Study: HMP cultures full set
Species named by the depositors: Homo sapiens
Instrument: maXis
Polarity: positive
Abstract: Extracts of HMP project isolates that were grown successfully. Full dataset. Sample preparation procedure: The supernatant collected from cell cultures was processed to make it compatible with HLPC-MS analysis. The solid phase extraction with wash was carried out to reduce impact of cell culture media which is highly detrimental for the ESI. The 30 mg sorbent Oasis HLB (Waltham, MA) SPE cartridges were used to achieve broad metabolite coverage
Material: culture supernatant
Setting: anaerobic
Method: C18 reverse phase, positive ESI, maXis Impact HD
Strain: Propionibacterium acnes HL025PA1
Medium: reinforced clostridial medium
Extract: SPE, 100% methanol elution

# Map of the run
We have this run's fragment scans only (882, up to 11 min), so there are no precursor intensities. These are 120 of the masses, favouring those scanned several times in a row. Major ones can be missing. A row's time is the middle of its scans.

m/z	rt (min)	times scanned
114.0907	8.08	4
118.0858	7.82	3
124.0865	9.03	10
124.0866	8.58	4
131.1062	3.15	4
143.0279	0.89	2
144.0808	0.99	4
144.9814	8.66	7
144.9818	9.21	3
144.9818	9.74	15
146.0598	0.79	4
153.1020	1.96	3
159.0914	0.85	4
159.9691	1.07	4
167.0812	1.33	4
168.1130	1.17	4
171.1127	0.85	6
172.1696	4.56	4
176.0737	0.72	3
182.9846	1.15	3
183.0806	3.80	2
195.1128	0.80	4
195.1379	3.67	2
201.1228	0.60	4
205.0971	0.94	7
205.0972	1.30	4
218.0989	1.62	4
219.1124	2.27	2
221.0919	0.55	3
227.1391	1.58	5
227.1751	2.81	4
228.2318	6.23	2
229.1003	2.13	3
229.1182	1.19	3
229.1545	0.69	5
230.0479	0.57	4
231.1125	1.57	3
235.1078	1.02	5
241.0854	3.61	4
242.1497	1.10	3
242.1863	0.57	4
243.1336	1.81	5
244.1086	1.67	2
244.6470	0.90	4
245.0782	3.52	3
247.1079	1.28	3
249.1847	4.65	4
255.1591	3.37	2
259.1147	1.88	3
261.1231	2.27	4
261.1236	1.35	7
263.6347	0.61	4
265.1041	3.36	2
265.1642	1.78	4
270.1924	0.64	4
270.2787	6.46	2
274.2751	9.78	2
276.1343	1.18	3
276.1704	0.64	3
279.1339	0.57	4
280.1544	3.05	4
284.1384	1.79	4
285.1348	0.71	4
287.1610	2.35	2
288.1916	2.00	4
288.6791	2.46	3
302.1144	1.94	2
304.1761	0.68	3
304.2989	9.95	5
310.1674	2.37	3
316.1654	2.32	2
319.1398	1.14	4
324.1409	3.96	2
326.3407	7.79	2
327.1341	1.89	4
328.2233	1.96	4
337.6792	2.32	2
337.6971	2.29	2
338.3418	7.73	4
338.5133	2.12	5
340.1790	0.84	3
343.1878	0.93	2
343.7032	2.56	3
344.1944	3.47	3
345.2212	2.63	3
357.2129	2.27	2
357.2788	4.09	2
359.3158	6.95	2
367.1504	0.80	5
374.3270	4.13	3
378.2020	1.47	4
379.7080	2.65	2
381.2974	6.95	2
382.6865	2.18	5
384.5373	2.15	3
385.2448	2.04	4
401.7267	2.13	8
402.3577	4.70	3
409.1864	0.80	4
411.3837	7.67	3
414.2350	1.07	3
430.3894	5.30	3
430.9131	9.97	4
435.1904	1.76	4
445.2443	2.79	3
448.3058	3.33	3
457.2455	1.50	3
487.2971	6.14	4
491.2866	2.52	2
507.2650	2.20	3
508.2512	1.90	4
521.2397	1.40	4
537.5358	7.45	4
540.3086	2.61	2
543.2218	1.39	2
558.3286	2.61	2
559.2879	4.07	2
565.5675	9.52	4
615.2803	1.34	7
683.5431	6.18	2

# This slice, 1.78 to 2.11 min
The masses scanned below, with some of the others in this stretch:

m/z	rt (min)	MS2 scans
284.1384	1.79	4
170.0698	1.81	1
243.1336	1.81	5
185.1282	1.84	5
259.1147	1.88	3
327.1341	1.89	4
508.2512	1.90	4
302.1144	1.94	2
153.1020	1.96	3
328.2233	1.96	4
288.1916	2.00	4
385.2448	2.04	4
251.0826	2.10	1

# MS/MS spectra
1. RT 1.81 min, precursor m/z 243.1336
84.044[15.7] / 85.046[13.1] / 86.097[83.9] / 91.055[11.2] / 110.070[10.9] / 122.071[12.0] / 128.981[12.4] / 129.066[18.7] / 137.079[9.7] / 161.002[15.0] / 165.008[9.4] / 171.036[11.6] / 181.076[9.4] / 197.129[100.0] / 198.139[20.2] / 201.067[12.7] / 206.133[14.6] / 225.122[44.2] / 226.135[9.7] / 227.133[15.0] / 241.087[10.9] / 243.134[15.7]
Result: Tentatively PyroglutamylIsoleucine, CCC(C)C(NC(=O)C1CCC(=O)N1)C(=O)O or a related isomer (C11H18N2O4, [M+H]+). Class: Carboxylic acids and derivatives.
Annotated peaks:
- 243.134 C11H19N2O4+ (precursor)
- 225.122 C11H17N2O3+ (H2O lost)
- 197.129 C10H17N2O2+ (CH2O2 lost)
- 137.079 C5H13O4+
- 129.066 C5H9N2O2+
- 91.055 C7H7+
- 86.097 C5H12N+
- 84.044 C4H6NO+
Candidates for C11H18N2O4 [M+H]+, with the chance of each:
- PyroglutamylIsoleucine, CCC(C)C(NC(=O)C1CCC(=O)N1)C(=O)O 0.22
- Pyroglutamylleucine, CC(C)CC(NC(=O)C1CCC(=O)N1)C(=O)O 0.11
- other 0.67

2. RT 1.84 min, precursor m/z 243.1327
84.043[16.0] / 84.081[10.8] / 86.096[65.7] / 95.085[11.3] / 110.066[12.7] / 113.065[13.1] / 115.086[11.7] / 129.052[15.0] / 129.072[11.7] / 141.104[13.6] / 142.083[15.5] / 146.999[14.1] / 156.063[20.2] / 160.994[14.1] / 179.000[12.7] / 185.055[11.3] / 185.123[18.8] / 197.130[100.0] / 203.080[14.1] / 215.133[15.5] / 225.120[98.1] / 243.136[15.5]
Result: Tentative composition C11H19N2O4+.

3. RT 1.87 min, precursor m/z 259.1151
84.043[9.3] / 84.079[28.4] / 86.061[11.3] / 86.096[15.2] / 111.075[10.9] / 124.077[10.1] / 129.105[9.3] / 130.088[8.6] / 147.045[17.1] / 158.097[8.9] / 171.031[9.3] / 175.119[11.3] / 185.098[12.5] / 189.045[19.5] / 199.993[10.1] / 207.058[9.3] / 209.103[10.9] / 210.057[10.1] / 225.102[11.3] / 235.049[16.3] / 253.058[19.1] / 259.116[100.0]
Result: By mass alone: 86.096 C5H12N+, 86.061 C4H8NO+, 84.079 C5H10N+. Possible markers: 86.096 (leucine or isoleucine immonium), 84.079 (lysine or pipecolate immonium). No formula scored well. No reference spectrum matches.

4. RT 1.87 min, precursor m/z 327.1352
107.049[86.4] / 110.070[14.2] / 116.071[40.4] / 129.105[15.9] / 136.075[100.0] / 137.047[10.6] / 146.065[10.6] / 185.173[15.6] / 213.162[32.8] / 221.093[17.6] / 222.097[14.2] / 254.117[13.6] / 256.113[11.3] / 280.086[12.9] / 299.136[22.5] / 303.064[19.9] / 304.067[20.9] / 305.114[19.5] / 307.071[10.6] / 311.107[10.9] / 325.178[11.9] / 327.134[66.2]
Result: Tentative composition C18H19N2O4+.
Annotated peaks:
- 327.134 C18H19N2O4+ (precursor)
- 299.136 C17H19N2O3+ (CO lost)
- 254.117 C16H16NO2+ (C2H3NO2 lost)
- 221.093 C11H13N2O3+
- 137.047 C7H7NO2+•
- 136.075 C8H10NO+
- 116.071 C5H10NO2+
- 107.049 C7H7O+
Candidates for C18H18N2O4 [M+H]+, with the chance of each:
- O=C1NC(Cc2ccc(O)cc2)C(=O)NC1Cc1ccc(O)cc1 0.47
- other 0.53

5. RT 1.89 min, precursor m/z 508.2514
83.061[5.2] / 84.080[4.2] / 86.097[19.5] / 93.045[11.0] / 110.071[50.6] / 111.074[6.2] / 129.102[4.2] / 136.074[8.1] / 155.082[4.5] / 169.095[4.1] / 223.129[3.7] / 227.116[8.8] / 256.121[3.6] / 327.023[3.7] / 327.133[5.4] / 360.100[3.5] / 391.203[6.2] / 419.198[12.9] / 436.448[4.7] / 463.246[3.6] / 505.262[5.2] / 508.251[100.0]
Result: C22H34N7O7+; most likely C22H33N7O7 as [M+H]+. No structure assigned. This scan alone may not settle the call.
Annotated peaks:
- 508.251 C22H34N7O7+ (precursor)
- 391.203 C15H29N5O7+•
- 327.133 C18H19N2O4+
- 155.082 C7H11N2O2+
- 136.074 C6H8N4+•
- 129.102 C6H13N2O+
- 110.071 C5H8N3+
- 93.045 C5H5N2+
- 86.097 C5H12N+
- 84.080 C5H10N+
- 83.061 C4H7N2+

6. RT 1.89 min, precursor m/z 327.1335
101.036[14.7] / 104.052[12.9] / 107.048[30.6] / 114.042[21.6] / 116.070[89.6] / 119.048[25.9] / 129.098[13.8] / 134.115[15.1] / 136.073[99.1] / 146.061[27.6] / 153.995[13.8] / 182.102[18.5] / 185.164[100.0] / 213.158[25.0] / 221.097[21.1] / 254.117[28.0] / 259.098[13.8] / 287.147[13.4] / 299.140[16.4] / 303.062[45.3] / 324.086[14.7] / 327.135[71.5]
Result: Tentative composition C18H19N2O4+.

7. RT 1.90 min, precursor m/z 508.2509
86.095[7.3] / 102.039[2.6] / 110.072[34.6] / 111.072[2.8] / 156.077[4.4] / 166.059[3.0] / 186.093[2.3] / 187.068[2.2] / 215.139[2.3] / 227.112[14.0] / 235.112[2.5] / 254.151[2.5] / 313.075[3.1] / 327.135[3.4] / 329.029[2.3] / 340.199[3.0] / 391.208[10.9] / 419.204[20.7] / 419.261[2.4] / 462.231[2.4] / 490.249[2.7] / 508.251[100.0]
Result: Tentative composition C22H34N7O7+.
Annotated peaks:
- 508.251 C22H34N7O7+ (precursor)
- 419.204 C19H27N6O5+ (C3H7NO2 lost)
- 391.208 C18H27N6O4+
- 327.135 C18H19N2O4+
- 235.112 C17H15O+
- 215.139 C10H19N2O3+
- 156.077 C6H10N3O2+
- 110.072 C5H8N3+
- 86.095 C5H12N+

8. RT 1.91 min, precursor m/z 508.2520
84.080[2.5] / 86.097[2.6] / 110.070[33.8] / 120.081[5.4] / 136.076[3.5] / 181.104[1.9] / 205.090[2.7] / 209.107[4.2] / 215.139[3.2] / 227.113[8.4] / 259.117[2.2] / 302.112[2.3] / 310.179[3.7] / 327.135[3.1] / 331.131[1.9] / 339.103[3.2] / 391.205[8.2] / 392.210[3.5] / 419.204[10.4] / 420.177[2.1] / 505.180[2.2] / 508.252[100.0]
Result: C22H34N7O7+; most likely C22H33N7O7 as [M+H]+. No structure assigned. This scan alone may not settle the call.
Annotated peaks:
- 508.252 C22H34N7O7+ (precursor)
- 419.204 C19H27N6O5+ (C3H7NO2 lost)
- 339.103 C12H15N6O6+
- 327.135 C18H19N2O4+
- 302.112 C15H16N3O4+
- 215.139 C10H19N2O3+
- 209.107 C14H13N2+
- 136.076 C8H10NO+
- 120.081 C8H10N+
- 86.097 C5H12N+
- 84.080 C5H10N+

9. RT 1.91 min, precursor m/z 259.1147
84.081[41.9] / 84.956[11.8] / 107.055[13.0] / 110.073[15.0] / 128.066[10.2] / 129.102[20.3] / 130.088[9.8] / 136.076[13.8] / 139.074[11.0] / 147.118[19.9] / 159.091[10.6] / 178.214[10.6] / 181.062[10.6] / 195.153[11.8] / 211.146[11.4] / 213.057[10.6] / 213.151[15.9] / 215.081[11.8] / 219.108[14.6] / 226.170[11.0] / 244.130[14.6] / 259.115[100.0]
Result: By mass alone: 159.091 C10H11N2+, 84.081 C5H10N+. Possible markers: 159.091 (tryptophan immonium), 84.081 (lysine or pipecolate immonium). No formula scored well. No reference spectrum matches.

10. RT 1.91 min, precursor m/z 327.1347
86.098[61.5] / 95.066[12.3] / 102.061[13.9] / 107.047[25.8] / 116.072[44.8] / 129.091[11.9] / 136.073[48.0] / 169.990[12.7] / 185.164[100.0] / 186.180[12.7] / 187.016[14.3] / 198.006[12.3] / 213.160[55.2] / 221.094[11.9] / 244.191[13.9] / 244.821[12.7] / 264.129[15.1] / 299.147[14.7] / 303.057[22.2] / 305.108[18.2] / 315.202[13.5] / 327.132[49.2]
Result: The ion is C18H19N2O4+. This scan alone may not settle the call. Some main peaks are unassigned, so the spectrum may be mixed.

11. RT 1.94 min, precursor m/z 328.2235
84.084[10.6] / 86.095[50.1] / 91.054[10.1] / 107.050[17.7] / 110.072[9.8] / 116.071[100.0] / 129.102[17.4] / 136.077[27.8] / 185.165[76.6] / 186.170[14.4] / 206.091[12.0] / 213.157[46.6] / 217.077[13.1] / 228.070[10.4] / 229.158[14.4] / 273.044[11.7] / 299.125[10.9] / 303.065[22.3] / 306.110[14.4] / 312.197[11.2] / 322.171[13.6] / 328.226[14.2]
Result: C16H30N3O4+; most likely C16H29N3O4 as [M+H]+. No structure assigned.

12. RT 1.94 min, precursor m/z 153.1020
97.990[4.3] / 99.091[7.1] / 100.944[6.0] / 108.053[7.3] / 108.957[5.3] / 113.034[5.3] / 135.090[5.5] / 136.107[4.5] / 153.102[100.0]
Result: Tentative composition C8H13N2O+.

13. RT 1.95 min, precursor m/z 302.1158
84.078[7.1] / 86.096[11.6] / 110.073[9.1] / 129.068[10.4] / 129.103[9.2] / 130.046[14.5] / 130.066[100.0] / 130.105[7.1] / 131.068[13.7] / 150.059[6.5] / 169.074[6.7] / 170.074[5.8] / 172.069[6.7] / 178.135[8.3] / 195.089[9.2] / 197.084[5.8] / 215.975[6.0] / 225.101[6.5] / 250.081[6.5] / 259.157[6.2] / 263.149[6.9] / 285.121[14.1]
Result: Tentative composition C15H16N3O4+. This scan alone may not settle the call.

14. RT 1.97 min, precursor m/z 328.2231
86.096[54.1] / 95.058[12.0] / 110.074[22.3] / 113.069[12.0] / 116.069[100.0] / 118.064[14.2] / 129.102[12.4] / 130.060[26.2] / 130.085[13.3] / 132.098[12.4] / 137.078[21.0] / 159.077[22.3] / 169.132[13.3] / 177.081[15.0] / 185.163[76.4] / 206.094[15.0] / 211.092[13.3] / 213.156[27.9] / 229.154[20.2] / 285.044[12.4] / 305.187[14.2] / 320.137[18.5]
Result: The ion is C16H30N3O4+. This scan alone may not settle the call.

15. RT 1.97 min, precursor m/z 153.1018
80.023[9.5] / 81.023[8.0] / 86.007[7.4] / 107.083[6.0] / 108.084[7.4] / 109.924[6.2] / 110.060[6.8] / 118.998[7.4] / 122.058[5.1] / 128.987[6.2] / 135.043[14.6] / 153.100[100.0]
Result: Tentative composition C8H13N2O+. This scan alone may not settle the call.

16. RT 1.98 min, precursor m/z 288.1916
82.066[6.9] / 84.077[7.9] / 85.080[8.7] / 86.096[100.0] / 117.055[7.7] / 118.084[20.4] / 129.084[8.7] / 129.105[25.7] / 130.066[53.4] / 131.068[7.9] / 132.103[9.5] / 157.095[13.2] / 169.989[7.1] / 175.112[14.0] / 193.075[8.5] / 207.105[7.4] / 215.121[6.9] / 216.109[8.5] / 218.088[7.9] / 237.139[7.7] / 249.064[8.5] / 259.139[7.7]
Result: Tentative composition C13H26N3O4+. Class: Carboxylic acids and derivatives.
Annotated peaks:
- 175.112 C12H15O+
- 132.103 C6H14NO2+
- 130.066 C9H8N+
- 117.055 C5H9O3+
- 86.096 C5H12N+
- 82.066 C5H8N+
Candidates for C13H25N3O4 [M+H]+, with the chance of each:
- Leu-Gly-Val, CC(C)CC(N)C(=O)NCC(=O)NC(C(=O)O)C(C)C 0.15
- Gly-Leu-Val, CC(C)CC(NC(=O)CN)C(=O)NC(C(=O)O)C(C)C 0.06
- Gly-Ile-Val, CCC(C)C(NC(=O)CN)C(=O)NC(C(=O)O)C(C)C 0.06
- Ile-Gly-Val, CCC(C)C(N)C(=O)NCC(=O)NC(C(=O)O)C(C)C 0.03
- other 0.70

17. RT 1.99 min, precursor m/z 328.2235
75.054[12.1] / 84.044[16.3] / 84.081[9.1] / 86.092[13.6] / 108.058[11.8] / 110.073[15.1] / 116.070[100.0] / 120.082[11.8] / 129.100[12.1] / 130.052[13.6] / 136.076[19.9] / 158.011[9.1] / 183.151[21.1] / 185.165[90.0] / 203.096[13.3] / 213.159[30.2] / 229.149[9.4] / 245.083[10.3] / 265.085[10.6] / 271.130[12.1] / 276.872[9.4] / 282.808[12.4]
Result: C16H30N3O4+; most likely C16H29N3O4 as [M+H]+. No structure assigned. Class: Carboxylic acids and derivatives.
Annotated peaks:
- 213.159 C11H21N2O2+
- 185.165 C10H21N2O+
- 136.076 C8H10NO+
- 130.052 C8H6N2+•
- 120.082 C8H10N+
- 116.070 C5H10NO2+
- 84.081 C5H10N+
- 84.044 C4H6NO+
- 75.054 C2H7N2O+
Candidates for C16H29N3O4 [M+H]+, with the chance of each:
- Ile-Val-Pro, CCC(C)C(N)C(=O)NC(C(=O)N1CCCC1C(=O)O)C(C)C 0.14
- Val-Leu-Pro, CC(C)CC(NC(=O)C(N)C(C)C)C(=O)N1CCCC1C(=O)O 0.12
- Leu-Val-Pro, CC(C)CC(N)C(=O)NC(C(=O)N1CCCC1C(=O)O)C(C)C 0.11
- Val-Ile-Pro, CCC(C)C(NC(=O)C(N)C(C)C)C(=O)N1CCCC1C(=O)O 0.11
- other 0.52

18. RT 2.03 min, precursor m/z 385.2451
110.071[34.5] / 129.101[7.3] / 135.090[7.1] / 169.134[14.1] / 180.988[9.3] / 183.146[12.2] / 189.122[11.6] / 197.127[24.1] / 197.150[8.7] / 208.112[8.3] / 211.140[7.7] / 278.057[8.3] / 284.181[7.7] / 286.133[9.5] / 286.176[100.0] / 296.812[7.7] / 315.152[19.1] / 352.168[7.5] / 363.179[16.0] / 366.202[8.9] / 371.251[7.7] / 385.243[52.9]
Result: C18H33N4O5+; most likely C18H32N4O5 as [M+H]+. No structure assigned. Class: Polypeptides. This scan alone may not settle the call.
Annotated peaks:
- 385.243 C18H33N4O5+ (precursor)
- 286.176 C13H24N3O4+ (C5H9NO lost)
- 211.140 C6H19N4O4+
- 208.112 C15H14N+
- 197.127 C10H17N2O2+
- 189.122 C8H17N2O3+
- 169.134 C9H17N2O+
- 129.101 C6H13N2O+
- 110.071 C5H8N3+
Candidates for C18H32N4O5 [M+H]+, with the chance of each:
- CC(C)CC(NC(=O)C1CCCN1C(=O)C(N)C(C)C)C(=O)NCC(=O)O (in silico) 0.06
- CCC(C)C(NC(=O)C1CCCN1C(=O)C(N)C(C)C)C(=O)NCC(=O)O (in silico) 0.06
- other 0.88

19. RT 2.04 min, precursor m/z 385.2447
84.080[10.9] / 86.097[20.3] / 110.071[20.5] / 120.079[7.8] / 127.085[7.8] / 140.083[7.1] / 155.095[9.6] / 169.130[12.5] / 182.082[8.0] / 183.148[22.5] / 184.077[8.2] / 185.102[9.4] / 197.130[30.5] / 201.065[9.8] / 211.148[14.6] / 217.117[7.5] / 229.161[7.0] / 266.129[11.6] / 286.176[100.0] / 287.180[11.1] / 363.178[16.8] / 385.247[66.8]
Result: By mass alone: 86.097 C5H12N+, 84.080 C5H10N+. Possible markers: 86.097 (leucine or isoleucine immonium). No formula scored well. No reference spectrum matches.

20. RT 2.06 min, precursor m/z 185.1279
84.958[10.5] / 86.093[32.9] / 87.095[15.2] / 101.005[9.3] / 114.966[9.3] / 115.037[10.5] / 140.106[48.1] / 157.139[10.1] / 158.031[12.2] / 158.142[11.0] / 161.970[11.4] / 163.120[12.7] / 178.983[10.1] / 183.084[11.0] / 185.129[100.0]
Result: Tentative composition C9H17N2O2+.

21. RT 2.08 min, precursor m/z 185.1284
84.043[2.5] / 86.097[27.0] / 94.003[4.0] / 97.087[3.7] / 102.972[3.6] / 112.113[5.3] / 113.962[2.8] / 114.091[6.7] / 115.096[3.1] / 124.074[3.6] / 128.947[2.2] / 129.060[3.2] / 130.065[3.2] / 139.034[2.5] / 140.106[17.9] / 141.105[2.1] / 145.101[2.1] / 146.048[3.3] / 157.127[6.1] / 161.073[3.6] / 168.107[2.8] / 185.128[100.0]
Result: C9H17N2O2+; most likely C9H16N2O2 as [M+H]+. No structure assigned.
Annotated peaks:
- 185.128 C9H17N2O2+ (precursor)
- 140.106 C8H14NO+ (CH3NO lost)
- 114.091 C6H12NO+ (C3H5NO lost)
- 112.113 C7H14N+ (C2H3NO2 lost)
- 86.097 C5H12N+ (C4H5NO2 lost)

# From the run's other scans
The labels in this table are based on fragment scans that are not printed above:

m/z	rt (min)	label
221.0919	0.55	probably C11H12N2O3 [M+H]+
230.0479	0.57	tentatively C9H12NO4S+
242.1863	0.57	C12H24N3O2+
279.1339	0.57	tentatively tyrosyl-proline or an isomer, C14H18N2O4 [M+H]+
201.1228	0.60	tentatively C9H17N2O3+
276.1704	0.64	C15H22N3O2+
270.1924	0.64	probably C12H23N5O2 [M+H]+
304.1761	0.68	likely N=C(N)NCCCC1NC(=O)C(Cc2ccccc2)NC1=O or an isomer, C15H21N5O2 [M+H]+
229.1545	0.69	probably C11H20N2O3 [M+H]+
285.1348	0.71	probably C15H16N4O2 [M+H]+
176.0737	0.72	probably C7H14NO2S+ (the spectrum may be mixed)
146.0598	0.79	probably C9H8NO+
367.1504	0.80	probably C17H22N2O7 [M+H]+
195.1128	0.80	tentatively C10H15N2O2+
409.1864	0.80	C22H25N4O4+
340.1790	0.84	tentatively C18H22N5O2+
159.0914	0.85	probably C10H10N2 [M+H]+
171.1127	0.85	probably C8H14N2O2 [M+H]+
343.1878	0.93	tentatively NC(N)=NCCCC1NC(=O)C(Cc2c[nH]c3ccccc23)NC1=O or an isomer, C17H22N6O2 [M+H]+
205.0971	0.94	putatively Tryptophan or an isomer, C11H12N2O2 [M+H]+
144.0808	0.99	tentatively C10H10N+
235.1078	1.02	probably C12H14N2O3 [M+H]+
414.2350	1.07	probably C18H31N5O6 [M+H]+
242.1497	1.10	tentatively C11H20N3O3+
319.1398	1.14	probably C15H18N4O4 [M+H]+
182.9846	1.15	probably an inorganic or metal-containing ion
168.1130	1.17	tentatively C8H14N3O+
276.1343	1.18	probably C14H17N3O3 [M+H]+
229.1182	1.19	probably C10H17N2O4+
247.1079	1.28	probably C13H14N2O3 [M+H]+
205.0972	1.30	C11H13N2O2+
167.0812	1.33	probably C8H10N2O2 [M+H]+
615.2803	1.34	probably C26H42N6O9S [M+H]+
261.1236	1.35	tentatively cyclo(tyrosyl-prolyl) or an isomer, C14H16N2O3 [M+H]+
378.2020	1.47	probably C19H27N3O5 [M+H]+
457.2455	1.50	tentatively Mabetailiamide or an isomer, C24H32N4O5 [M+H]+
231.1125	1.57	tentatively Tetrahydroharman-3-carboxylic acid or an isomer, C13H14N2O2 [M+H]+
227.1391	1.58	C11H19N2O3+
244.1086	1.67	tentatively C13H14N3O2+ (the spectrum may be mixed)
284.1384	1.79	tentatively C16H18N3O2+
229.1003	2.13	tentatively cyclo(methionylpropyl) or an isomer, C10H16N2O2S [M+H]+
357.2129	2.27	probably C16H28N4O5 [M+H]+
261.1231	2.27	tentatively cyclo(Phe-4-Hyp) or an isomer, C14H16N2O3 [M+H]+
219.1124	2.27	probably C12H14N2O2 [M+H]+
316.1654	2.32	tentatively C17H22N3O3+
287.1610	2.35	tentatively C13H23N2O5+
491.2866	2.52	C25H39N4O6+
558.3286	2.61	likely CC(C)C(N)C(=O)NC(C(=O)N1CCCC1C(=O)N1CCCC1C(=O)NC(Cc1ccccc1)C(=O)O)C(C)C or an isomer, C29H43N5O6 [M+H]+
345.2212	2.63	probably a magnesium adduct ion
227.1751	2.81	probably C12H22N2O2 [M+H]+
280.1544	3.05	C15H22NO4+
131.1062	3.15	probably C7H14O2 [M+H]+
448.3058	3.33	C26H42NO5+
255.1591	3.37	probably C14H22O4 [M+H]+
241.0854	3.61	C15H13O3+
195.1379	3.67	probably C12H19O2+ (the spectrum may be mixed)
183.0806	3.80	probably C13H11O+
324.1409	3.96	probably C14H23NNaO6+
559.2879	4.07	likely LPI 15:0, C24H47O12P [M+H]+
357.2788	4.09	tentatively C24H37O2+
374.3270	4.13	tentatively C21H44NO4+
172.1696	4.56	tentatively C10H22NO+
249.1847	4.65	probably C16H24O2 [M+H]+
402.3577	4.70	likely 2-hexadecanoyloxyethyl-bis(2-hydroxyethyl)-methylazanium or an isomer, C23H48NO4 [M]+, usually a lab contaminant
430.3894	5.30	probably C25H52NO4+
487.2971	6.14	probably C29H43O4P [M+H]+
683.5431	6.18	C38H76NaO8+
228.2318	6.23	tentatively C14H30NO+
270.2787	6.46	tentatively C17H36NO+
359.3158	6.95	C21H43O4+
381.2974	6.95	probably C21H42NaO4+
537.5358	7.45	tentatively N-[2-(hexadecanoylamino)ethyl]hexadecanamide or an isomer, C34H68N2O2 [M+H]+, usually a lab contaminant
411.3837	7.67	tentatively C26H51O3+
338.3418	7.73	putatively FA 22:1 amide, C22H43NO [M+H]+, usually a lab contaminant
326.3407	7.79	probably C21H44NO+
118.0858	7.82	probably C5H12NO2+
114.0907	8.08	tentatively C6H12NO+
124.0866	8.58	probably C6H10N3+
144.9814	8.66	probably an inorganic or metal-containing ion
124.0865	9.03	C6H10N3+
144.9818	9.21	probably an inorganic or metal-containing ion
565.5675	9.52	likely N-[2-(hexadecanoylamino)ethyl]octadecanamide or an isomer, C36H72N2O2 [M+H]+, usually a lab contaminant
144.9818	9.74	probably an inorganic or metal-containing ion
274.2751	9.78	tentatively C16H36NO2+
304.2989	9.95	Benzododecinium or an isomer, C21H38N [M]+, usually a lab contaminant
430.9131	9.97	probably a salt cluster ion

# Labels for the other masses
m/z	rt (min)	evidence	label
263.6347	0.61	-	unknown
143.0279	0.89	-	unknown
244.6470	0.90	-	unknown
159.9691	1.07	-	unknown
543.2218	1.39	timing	probably [2M+Na]+ of the molecule that gives 261.1236 (tentatively cyclo(tyrosyl-prolyl) or an isomer)
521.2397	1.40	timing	probably [2M+H]+ of the molecule that gives 261.1236 (tentatively cyclo(tyrosyl-prolyl) or an isomer)
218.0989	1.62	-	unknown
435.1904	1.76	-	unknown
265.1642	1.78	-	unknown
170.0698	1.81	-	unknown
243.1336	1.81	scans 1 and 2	tentatively PyroglutamylIsoleucine or an isomer, C11H18N2O4 [M+H]+
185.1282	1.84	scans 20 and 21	probably C9H16N2O2 [M+H]+
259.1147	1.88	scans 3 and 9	unknown
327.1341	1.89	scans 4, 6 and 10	tentatively C18H19N2O4+
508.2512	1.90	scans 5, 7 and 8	probably C22H33N7O7 [M+H]+
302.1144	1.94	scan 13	tentatively C15H16N3O4+
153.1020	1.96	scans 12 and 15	tentatively C8H13N2O+
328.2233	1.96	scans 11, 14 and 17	probably C16H29N3O4 [M+H]+
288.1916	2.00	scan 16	tentatively C13H26N3O4+
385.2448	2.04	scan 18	probably C18H32N4O5 [M+H]+
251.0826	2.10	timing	probably [M+Na]+ of the molecule that gives 229.1003 (tentatively cyclo(methionylpropyl) or an isomer)
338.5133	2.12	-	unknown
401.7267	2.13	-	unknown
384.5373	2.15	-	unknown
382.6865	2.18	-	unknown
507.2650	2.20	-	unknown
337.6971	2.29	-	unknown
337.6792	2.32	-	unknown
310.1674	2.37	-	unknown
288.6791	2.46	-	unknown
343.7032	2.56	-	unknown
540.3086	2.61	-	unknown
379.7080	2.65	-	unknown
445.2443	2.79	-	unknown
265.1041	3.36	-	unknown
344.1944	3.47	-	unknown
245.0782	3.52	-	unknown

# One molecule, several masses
- At 1.35 min, 3 masses probably come from one molecule, tentatively cyclo(tyrosyl-prolyl) or an isomer (C14H16N2O3): 261.1236 [M+H]+, 521.2397 [2M+H]+ and 543.2218 [2M+Na]+.
- At 2.13 min, 2 masses probably come from one molecule, tentatively cyclo(methionylpropyl) or an isomer (C10H16N2O2S): 229.1003 [M+H]+ and 251.0826 [M+Na]+.